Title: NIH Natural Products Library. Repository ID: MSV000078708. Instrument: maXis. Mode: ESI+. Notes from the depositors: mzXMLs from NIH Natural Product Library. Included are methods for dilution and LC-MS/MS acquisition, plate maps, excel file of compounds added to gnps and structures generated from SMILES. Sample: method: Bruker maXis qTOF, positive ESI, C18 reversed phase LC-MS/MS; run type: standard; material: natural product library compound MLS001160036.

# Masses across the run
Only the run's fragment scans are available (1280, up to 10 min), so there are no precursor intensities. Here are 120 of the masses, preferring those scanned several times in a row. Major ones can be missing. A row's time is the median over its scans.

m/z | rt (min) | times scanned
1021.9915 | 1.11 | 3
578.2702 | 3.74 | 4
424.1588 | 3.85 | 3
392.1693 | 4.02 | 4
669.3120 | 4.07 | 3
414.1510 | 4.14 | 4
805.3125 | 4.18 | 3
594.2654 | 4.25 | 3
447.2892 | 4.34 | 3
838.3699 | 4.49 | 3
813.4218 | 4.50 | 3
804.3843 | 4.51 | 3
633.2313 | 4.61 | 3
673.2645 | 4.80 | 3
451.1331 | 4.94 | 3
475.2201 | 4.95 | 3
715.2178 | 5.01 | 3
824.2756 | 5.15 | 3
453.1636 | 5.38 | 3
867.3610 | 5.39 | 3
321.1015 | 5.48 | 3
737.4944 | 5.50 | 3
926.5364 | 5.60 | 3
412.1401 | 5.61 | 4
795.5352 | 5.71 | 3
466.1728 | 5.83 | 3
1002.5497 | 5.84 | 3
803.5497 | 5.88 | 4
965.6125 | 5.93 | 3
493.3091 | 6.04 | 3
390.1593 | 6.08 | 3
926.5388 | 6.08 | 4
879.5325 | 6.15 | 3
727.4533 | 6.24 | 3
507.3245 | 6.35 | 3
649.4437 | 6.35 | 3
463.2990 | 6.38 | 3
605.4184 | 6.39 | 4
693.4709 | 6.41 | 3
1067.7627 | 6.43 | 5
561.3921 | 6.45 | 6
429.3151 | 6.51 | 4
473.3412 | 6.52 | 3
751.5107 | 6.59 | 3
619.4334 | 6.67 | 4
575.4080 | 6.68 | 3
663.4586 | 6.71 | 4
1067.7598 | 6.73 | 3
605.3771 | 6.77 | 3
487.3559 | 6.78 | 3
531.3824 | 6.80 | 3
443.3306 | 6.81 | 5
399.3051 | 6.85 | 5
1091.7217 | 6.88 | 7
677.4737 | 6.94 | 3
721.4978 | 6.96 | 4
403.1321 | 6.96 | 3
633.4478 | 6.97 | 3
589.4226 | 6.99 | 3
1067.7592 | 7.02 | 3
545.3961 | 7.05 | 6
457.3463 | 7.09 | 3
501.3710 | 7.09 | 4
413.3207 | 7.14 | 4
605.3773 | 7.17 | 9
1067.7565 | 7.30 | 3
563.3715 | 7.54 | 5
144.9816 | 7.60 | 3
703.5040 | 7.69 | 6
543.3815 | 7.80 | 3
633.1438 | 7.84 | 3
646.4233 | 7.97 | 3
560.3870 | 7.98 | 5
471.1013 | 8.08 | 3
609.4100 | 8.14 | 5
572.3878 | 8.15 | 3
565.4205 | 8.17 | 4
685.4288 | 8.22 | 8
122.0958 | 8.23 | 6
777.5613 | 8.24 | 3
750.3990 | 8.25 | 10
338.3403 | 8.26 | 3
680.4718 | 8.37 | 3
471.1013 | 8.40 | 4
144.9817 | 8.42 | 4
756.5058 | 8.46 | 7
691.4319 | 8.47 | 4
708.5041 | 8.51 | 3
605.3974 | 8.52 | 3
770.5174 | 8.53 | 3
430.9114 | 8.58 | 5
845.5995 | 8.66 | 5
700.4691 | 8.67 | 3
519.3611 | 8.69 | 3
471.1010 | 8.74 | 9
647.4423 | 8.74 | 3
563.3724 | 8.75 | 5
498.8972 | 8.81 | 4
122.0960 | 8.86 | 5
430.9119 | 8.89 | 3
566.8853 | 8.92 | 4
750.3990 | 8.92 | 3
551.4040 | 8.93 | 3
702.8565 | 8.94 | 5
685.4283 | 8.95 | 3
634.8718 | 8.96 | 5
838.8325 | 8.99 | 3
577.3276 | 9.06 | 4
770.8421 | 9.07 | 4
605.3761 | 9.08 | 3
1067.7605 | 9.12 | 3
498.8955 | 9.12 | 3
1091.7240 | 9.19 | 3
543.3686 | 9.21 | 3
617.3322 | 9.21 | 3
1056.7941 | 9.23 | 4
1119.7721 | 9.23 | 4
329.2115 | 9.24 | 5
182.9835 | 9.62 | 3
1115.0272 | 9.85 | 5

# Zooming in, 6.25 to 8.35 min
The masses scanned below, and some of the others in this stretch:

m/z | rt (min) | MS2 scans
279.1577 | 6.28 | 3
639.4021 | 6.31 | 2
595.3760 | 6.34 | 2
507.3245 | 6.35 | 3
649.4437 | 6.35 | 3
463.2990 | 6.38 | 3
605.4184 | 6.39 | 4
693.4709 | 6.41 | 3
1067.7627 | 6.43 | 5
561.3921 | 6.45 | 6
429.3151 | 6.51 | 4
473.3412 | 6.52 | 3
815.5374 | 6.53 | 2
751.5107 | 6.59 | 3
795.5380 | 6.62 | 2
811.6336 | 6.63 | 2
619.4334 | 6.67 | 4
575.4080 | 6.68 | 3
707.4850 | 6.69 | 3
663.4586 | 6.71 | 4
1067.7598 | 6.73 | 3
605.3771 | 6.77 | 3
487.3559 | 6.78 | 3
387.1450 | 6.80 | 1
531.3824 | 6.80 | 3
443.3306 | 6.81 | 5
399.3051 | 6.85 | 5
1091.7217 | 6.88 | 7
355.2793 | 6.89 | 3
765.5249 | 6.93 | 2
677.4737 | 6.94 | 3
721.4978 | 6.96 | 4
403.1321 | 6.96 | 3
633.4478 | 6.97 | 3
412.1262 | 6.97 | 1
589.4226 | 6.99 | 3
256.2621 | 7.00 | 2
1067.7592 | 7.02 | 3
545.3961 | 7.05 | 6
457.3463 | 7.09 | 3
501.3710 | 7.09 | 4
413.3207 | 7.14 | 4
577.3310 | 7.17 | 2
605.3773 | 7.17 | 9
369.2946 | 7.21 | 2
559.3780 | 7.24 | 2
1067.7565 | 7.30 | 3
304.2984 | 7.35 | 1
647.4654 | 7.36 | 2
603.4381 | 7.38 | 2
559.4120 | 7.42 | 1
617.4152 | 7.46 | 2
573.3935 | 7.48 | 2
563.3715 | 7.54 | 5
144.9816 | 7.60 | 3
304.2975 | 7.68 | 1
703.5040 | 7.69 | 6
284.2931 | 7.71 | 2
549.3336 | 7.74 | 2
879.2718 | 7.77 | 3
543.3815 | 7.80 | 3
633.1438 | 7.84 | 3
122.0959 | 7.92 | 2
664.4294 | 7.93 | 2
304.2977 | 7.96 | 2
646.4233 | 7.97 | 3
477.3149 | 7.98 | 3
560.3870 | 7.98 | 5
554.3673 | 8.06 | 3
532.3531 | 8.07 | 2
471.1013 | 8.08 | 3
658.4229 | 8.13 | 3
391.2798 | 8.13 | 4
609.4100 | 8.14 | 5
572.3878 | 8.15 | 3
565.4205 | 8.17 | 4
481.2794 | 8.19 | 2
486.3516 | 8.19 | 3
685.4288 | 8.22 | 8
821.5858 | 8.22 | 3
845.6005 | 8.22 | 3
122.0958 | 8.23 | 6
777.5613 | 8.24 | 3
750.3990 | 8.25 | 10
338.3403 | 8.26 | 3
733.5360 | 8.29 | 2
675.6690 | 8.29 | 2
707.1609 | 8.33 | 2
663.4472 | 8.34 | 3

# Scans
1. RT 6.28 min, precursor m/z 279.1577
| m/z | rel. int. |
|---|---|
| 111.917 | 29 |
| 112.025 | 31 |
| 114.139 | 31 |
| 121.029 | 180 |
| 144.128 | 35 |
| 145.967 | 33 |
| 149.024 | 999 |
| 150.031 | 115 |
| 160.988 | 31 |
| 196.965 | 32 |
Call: Likely formula C16H22O4 ([M+H]+, ion C16H23O4+).
Peak assignments: 121.029 C7H5O2+ (loss of C9H18O2) | 149.024 C8H5O3+ (loss of C8H18O)
Possible structures for C16H22O4 [M+H]+ (probability): Dibutyl phthalate, CCCCOC(=O)c1ccccc1C(=O)OCCCC, p=0.26 | Diisobutyl phthalate, CC(C)COC(=O)c1ccccc1C(=O)OCC(C)C, p=0.09 | Butyl isobutyl phthalate, CCCCOC(=O)c1ccccc1C(=O)OCC(C)C, p=0.04 | none of these, p=0.61

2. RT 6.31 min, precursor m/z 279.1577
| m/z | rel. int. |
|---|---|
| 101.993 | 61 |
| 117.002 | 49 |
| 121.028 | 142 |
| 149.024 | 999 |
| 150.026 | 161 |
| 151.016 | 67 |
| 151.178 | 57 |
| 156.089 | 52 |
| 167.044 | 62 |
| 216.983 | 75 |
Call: Likely formula C16H22O4 ([M+H]+, ion C16H23O4+). Likely class: Benzene and substituted derivatives.
Peak assignments: 121.028 C7H5O2+ (loss of C9H18O2) | 149.024 C8H5O3+ (loss of C8H18O)

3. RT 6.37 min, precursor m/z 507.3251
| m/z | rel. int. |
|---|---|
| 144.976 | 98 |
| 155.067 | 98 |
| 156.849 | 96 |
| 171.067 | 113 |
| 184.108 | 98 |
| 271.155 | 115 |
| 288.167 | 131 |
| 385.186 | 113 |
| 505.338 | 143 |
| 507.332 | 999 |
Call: Best ion formula, uncertain: C29H47O7+. A better scan would help confirm this.

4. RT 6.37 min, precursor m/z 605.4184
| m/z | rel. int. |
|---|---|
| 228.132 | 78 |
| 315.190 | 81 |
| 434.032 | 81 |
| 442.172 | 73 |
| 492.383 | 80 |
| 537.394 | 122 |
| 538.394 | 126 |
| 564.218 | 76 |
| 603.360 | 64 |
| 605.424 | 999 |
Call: Best ion formula, uncertain: C30H62NaO10+. This ion alone may not settle the call.

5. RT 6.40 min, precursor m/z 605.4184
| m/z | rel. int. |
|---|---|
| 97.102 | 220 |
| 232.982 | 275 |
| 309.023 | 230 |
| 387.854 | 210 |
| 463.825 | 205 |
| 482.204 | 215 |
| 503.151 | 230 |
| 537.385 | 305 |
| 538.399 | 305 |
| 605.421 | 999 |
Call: Best ion formula, uncertain: C30H62NaO10+. This ion alone may not settle the call. Much of the strong signal is not assigned to this ion.

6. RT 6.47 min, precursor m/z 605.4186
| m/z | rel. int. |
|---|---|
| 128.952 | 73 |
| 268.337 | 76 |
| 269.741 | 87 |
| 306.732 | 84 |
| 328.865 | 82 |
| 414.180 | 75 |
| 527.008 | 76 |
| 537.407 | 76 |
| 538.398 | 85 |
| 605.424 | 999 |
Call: Best ion formula, uncertain: C30H62NaO10+. This ion alone may not settle the call.

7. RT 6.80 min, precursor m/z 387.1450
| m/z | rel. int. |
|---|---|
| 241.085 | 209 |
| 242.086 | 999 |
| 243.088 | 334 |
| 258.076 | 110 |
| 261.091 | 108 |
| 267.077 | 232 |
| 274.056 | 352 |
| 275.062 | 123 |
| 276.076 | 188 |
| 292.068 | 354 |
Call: Formula candidates: C20H24N2O4P+, score 0.09. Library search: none.

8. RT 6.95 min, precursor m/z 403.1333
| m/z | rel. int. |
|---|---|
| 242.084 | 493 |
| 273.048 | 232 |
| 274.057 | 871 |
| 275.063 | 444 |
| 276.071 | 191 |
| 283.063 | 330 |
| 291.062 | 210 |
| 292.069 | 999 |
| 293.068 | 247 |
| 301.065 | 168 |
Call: Formula candidates: C20H23N2O5S+, score 0.17. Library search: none.

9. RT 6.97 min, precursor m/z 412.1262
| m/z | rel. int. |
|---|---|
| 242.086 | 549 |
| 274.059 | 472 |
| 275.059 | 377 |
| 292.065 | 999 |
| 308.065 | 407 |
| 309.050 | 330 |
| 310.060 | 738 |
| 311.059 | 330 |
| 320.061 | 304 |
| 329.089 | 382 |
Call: Formula candidates: C18H22NO10+, score 0.20. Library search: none.

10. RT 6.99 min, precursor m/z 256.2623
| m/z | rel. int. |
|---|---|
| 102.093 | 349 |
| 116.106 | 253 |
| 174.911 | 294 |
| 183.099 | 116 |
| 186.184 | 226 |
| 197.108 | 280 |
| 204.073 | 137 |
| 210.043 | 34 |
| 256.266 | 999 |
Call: Likely formula C16H33NO ([M+H]+, ion C16H34NO+).
Peak assignments: 102.093 C5H12NO+ (loss of C11H22) | 116.106 C6H14NO+ (loss of C10H20) | 186.184 C11H24NO+ (loss of C5H10) | 256.266 precursor
Possible structures for C16H33NO [M+H]+ (probability): N-undecylpentanamide, CCCCCCCCCCCNC(=O)CCCC, p=0.17 | amylamine-C11:0, CCCCCCCCCCC(=O)NCCCCC, p=0.06 | N-(3-methylbutyl)undecanamide, CCCCCCCCCCC(=O)NCCC(C)C, p=0.04 | N-(9-methyldecyl)pentanamide, CCCCC(=O)NCCCCCCCCC(C)C, p=0.03 | none of these, p=0.70

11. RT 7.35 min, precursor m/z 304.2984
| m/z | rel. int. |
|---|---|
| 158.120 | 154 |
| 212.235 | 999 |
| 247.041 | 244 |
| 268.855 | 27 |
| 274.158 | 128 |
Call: Best ion formula, uncertain: C21H38N+. Much of the strong signal is not assigned to this ion.

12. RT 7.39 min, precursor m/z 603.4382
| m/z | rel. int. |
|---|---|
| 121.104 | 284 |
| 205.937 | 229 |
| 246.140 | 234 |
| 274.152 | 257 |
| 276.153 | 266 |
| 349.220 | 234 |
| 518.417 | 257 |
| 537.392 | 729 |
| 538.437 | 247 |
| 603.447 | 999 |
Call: No confident formula. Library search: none.

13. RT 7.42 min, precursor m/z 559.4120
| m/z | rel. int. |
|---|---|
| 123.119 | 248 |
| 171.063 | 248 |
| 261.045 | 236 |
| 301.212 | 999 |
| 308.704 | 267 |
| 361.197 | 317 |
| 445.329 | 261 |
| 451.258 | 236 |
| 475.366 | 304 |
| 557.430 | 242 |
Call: No confident formula. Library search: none.

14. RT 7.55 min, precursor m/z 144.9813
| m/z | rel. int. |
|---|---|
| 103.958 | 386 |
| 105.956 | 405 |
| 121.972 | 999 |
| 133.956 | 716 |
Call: Best ion formula, uncertain: C2H7ClO3P+. Much of the strong signal is not assigned to this ion.

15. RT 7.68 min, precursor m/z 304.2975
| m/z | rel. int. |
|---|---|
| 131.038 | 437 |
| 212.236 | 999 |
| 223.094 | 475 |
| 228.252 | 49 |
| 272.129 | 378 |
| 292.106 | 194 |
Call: [M]+ of C21H38N; a weak lead is Benzododecinium, CCCCCCCCCCCC[N+](C)(C)Cc1ccccc1 or something close to it.

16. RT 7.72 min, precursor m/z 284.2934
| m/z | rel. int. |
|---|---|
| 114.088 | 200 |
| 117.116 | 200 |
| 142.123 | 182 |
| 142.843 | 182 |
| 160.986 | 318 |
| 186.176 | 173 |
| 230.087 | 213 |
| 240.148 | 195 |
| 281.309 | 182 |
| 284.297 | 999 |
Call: The ion is C18H38NO+. A better scan would help confirm this. Much of the strong signal is not assigned to this ion.

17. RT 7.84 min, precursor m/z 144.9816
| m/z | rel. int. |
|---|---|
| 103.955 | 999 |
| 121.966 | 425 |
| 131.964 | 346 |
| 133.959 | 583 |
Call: Best ion formula, uncertain: C5H2N2NaS+. A better scan would help confirm this. Much of the strong signal is not assigned to this ion.

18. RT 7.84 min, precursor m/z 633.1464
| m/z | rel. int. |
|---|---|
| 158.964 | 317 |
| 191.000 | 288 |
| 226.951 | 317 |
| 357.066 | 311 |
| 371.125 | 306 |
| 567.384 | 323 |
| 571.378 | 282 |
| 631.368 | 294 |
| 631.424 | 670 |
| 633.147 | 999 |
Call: Best ion formula, uncertain: C27H30NaO16+. A better scan would help confirm this. Much of the strong signal is not assigned to this ion.

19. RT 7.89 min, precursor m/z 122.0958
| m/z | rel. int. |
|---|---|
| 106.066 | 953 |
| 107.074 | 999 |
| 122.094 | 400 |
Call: [M+H]+ of C8H11N; best candidate, uncertain: N,N-Dimethylaniline, CN(C)c1ccccc1. Likely class: Pyridines and derivatives.
Peak assignments: 106.066 C7H8N+ (loss of CH4)
Possible structures for C8H11N [M+H]+ (probability): N,N-Dimethylaniline, CN(C)c1ccccc1, p=0.58 | 2,4,6-Trimethylpyridine, Cc1cc(C)nc(C)c1, p=0.05 | none of these, p=0.37

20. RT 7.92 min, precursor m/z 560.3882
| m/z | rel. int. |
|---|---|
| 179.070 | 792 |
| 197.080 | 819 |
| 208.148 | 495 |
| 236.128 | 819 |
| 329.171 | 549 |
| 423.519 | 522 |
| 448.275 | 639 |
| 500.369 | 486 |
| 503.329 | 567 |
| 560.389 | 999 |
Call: Best ion formula, uncertain: C31H55NNaO6+. A better scan would help confirm this.

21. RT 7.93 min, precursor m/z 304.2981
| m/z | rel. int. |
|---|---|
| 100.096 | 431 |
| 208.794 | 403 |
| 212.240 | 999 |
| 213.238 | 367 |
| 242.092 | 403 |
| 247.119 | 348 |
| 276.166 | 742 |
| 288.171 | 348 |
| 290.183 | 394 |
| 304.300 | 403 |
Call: The ion is C21H38N+. A better scan would help confirm this. Much of the strong signal is not assigned to this ion.

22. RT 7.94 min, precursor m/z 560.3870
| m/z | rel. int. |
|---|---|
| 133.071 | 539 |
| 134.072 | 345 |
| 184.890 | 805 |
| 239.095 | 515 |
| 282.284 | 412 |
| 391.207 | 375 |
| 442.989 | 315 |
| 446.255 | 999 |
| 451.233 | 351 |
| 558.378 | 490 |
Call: Best ion formula, uncertain: C31H55NNaO6+. A better scan would help confirm this.

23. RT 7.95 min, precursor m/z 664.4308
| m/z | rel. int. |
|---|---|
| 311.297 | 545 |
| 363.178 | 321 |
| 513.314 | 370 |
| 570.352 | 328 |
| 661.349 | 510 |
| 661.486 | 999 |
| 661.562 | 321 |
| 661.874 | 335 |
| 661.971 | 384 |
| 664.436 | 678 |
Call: No confident formula. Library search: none.

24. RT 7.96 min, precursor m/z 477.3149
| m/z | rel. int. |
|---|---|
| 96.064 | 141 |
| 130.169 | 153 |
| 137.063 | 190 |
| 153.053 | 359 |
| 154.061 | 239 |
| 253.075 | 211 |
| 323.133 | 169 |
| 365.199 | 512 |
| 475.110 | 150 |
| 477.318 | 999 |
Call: Best ion formula, uncertain: C26H46NaO6+. A better scan would help confirm this. Much of the strong signal is not assigned to this ion.

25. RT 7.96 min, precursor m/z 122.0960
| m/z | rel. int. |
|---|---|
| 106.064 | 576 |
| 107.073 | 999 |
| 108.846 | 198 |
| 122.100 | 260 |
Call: Likely formula C8H11N ([M+H]+, ion C8H12N+).
Peak assignments: 106.064 C7H8N+ (loss of CH4)
Possible structures for C8H11N [M+H]+ (probability): N,N-Dimethylaniline, CN(C)c1ccccc1, p=0.41 | 3,5-Xylidine, Cc1cc(C)cc(N)c1, p=0.13 | 3,4-Dimethylaniline, Cc1ccc(N)cc1C, p=0.11 | 2,4,6-Trimethylpyridine, Cc1cc(C)nc(C)c1, p=0.10 | none of these, p=0.25

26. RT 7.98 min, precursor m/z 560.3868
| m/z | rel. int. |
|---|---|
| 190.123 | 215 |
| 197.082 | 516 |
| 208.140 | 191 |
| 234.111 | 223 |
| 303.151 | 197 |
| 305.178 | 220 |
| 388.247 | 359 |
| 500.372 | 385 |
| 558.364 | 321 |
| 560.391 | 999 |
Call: Likely formula C31H55NO6 ([M+Na]+, ion C31H55NNaO6+). A better scan would help confirm this.
Peak assignments: 197.082 C10H13O4+ | 305.178 C18H25O4+ | 388.247 C21H35NNaO4+ (loss of C10H20O2) | 500.372 C29H51NNaO4+ (loss of C2H4O2) | 560.391 precursor

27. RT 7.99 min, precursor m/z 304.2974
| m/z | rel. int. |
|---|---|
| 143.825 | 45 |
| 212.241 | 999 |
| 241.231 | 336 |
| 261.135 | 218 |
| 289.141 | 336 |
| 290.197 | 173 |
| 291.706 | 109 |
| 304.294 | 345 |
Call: Best ion formula, uncertain: C21H38N+. A better scan would help confirm this. Much of the strong signal is not assigned to this ion.

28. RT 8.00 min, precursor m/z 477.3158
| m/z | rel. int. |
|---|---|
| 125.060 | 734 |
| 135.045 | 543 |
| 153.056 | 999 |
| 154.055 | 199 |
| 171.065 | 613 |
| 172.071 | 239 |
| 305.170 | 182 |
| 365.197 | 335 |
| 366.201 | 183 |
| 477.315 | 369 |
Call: Likely formula C26H46O6 ([M+Na]+, ion C26H46NaO6+).
Peak assignments: 125.060 C7H9O2+ | 135.045 C8H7O2+ | 153.056 C8H9O3+ | 305.170 C16H26NaO4+ (loss of C10H20O2) | 365.197 C18H30NaO6+ (loss of C8H16) | 477.315 precursor
Possible structures for C26H46O6 [M+Na]+ (probability): CCCCC(CC)COC(=O)C1CCC(OC(C)=O)CC1C(=O)OCC(CC)CCCC (in silico), p=0.06 | CCCCC(CC)COC(=O)C1CC(OC(C)=O)CC(C(=O)OCC(CC)CCCC)C1 (in silico), p=0.04 | none of these, p=0.90

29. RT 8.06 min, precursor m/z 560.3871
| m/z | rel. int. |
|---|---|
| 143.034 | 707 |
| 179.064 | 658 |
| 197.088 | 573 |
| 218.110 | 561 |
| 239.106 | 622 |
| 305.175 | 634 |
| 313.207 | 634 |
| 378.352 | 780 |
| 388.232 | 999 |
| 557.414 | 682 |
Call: Best ion formula, uncertain: C31H55NNaO6+. A better scan would help confirm this.

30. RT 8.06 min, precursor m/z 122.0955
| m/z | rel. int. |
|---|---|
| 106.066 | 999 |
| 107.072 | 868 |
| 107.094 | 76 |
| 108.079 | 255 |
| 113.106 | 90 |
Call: [M+H]+ of C8H11N; best candidate, uncertain: N,N-Dimethylaniline, CN(C)c1ccccc1. Likely class: Pyridines and derivatives.
Peak assignments: 106.066 C7H8N+ (loss of CH4)
Possible structures for C8H11N [M+H]+ (probability): N,N-Dimethylaniline, CN(C)c1ccccc1, p=0.58 | 2,4,6-Trimethylpyridine, Cc1cc(C)nc(C)c1, p=0.05 | none of these, p=0.37

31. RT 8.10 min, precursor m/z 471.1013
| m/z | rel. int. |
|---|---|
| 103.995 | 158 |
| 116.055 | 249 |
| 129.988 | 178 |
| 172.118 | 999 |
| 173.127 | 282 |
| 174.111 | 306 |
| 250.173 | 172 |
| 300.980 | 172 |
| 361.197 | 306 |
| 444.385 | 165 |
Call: No confident formula. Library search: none.

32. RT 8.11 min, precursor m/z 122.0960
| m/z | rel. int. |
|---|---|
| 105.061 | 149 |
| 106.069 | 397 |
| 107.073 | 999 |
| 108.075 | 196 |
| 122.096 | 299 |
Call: [M+H]+ of C8H11N; best candidate, uncertain: N,N-Dimethylaniline, CN(C)c1ccccc1. A better scan would help confirm this.
Possible structures for C8H11N [M+H]+ (probability): N,N-Dimethylaniline, CN(C)c1ccccc1, p=0.61 | none of these, p=0.39

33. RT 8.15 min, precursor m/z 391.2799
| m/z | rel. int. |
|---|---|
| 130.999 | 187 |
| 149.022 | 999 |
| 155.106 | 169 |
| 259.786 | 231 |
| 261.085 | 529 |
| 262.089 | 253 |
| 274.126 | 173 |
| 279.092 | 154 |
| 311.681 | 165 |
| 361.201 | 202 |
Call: The ion is C24H39O4+. A better scan would help confirm this. Much of the strong signal is not assigned to this ion.

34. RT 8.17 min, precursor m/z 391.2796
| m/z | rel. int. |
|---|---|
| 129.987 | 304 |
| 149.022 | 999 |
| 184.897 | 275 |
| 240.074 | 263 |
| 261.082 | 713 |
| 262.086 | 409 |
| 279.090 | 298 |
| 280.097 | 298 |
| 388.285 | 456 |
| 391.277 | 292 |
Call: Best ion formula, uncertain: C24H39O4+. A better scan would help confirm this. Much of the strong signal is not assigned to this ion.

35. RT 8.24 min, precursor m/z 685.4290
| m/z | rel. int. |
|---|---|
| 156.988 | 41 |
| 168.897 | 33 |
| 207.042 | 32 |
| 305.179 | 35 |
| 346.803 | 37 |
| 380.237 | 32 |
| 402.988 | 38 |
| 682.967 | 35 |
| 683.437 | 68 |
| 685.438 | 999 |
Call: Best ion formula, uncertain: C42H63NaO4P+. This ion alone may not settle the call.

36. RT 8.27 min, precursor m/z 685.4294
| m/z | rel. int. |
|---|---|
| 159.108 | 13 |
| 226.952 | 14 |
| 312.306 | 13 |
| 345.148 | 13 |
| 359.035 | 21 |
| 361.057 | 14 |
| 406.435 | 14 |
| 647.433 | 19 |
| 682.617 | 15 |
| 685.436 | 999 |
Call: Best ion formula, uncertain: C42H63NaO4P+. This ion alone may not settle the call.

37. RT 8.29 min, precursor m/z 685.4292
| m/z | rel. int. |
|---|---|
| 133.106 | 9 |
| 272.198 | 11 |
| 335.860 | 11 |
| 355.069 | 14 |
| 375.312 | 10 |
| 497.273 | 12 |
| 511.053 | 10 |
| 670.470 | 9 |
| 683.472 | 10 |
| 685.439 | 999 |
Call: Best ion formula, uncertain: C42H63NaO4P+. This ion alone may not settle the call.

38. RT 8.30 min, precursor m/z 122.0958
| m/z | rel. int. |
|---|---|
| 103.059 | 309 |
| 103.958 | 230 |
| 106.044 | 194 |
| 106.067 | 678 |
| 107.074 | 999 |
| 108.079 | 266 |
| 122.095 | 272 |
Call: Likely formula C8H11N ([M+H]+, ion C8H12N+). A better scan would help confirm this.
Peak assignments: 106.067 C7H8N+ (loss of CH4) | 122.095 precursor
Possible structures for C8H11N [M+H]+ (probability): N,N-Dimethylaniline, CN(C)c1ccccc1, p=0.32 | 2,4,6-Trimethylpyridine, Cc1cc(C)nc(C)c1, p=0.10 | none of these, p=0.58

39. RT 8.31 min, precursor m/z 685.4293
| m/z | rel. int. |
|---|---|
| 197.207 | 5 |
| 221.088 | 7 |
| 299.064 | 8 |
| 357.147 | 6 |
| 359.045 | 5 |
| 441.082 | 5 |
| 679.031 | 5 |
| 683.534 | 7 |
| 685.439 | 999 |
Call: Best ion formula, uncertain: C42H63NaO4P+. This ion alone may not settle the call.

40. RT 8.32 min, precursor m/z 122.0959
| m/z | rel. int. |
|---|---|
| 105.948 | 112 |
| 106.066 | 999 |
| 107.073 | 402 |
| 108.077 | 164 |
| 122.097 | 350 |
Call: [M+H]+ of C8H11N; best candidate, uncertain: N,N-Dimethylaniline, CN(C)c1ccccc1. Likely class: Pyridines and derivatives.
Peak assignments: 106.066 C7H8N+ (loss of CH4) | 122.097 precursor
Possible structures for C8H11N [M+H]+ (probability): N,N-Dimethylaniline, CN(C)c1ccccc1, p=0.58 | 2,4,6-Trimethylpyridine, Cc1cc(C)nc(C)c1, p=0.05 | none of these, p=0.37

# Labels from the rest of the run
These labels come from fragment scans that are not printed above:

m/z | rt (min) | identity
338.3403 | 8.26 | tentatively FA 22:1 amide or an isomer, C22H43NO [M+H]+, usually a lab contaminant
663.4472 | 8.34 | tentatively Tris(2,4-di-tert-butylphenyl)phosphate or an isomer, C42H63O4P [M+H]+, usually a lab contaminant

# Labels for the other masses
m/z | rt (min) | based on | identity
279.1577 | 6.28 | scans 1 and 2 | probably C16H22O4 [M+H]+
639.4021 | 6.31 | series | likely a PEG-type polymer or detergent, in a series with steps of C2H4O
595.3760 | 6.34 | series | likely a PEG-type polymer or detergent, in a series with steps of C2H4O
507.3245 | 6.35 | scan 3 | tentatively C29H47O7+, in a PEG-type series, so probably a contaminant
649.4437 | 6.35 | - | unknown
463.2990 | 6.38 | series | likely a PEG-type polymer or detergent, in a series with steps of C2H4O
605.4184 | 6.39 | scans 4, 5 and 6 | tentatively C30H62NaO10+
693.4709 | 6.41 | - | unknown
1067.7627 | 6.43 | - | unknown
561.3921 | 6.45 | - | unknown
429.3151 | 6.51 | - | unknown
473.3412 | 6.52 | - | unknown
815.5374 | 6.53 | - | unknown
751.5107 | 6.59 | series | likely a PEG-type polymer or detergent, in a series with steps of C2H4O
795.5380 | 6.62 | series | likely a PEG-type polymer or detergent, in a series with steps of C2H4O
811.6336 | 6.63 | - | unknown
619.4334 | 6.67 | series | likely a PEG-type polymer or detergent, in a series with steps of C2H4O
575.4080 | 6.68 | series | likely a PEG-type polymer or detergent, in a series with steps of C2H4O
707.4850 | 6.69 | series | likely a PEG-type polymer or detergent, in a series with steps of C2H4O
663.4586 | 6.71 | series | likely a PEG-type polymer or detergent, in a series with steps of C2H4O
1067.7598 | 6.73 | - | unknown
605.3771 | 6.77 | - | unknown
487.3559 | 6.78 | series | likely a PEG-type polymer or detergent, in a series with steps of C2H4O
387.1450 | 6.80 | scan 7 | unknown
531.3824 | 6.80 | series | likely a PEG-type polymer or detergent, in a series with steps of C2H4O
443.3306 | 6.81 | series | likely a PEG-type polymer or detergent, in a series with steps of C2H4O
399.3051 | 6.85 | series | likely a PEG-type polymer or detergent, in a series with steps of C2H4O
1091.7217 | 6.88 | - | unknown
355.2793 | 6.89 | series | likely a PEG-type polymer or detergent, in a series with steps of C2H4O
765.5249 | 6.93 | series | likely a PEG-type polymer or detergent, in a series with steps of C2H4O
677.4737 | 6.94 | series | likely a PEG-type polymer or detergent, in a series with steps of C2H4O
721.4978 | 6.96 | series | likely a PEG-type polymer or detergent, in a series with steps of C2H4O
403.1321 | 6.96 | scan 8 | unknown
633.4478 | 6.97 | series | likely a PEG-type polymer or detergent, in a series with steps of C2H4O
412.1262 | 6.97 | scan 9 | unknown
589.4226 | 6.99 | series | likely a PEG-type polymer or detergent, in a series with steps of C2H4O
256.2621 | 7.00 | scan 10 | probably C16H33NO [M+H]+
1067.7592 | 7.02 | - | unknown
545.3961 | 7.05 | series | likely a PEG-type polymer or detergent, in a series with steps of C2H4O
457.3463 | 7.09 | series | likely a PEG-type polymer or detergent, in a series with steps of C2H4O
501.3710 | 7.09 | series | likely a PEG-type polymer or detergent, in a series with steps of C2H4O
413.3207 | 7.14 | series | likely a PEG-type polymer or detergent, in a series with steps of C2H4O
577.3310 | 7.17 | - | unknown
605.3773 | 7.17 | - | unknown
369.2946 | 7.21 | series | likely a PEG-type polymer or detergent, in a series with steps of C2H4O
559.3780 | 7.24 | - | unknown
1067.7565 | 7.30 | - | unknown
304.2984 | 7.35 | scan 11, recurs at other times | tentatively C21H38N+ (the spectrum may be mixed) (perhaps background, or a peak's tail)
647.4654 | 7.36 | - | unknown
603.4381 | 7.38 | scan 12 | unknown
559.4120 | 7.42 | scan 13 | unknown
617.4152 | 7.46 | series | likely a PEG-type polymer or detergent, in a series with steps of C2H4O
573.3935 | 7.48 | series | likely a PEG-type polymer or detergent, in a series with steps of C2H4O
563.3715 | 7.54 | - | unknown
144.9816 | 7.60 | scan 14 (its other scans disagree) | tentatively C2H7ClO3P+ (the spectrum may be mixed)
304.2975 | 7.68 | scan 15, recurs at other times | tentatively Benzododecinium or an isomer, C21H38N [M]+, usually a lab contaminant (perhaps background, or a peak's tail)
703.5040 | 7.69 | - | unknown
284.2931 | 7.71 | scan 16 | probably C18H38NO+ (the spectrum may be mixed)
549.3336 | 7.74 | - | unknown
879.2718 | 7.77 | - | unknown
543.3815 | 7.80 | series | likely a PEG-type polymer or detergent, in a series with steps of C2H4O
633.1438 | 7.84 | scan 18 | tentatively C27H30NaO16+ (the spectrum may be mixed)
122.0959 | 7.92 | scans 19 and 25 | tentatively N,N-Dimethylaniline, C8H11N [M+H]+, usually a lab contaminant
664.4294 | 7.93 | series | likely a PEG-type polymer or detergent, in a series with steps of C2H4O
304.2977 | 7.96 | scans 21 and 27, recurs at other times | probably C21H38N+ (the spectrum may be mixed) (perhaps background, or a peak's tail)
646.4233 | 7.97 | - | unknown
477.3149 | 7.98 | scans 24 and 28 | probably C26H46O6 [M+Na]+
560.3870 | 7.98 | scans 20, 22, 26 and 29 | probably C31H55NO6 [M+Na]+
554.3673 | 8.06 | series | likely a PEG-type polymer or detergent, in a series with steps of C2H4O
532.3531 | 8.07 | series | likely a PEG-type polymer or detergent, in a series with steps of C2H4O
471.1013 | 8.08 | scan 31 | unknown
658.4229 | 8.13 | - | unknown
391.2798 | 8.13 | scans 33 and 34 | probably C24H39O4+ (the spectrum may be mixed)
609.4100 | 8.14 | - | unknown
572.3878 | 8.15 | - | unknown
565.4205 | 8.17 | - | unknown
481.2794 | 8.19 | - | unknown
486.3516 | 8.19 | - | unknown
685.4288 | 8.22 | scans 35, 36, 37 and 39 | tentatively C42H63NaO4P+
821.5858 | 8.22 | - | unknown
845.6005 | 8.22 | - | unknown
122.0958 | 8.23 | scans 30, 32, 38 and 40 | tentatively N,N-Dimethylaniline, C8H11N [M+H]+, usually a lab contaminant
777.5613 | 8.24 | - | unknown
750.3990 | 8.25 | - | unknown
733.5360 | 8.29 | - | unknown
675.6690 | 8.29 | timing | probably [2M+H]+ of the molecule that gives 338.3403 (tentatively FA 22:1 amide or an isomer), usually a lab contaminant
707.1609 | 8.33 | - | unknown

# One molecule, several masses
- At 8.26 min, 2 masses probably come from one molecule, tentatively FA 22:1 amide or an isomer (C22H43NO), usually a lab contaminant: 338.3403 [M+H]+ and 675.6690 [2M+H]+.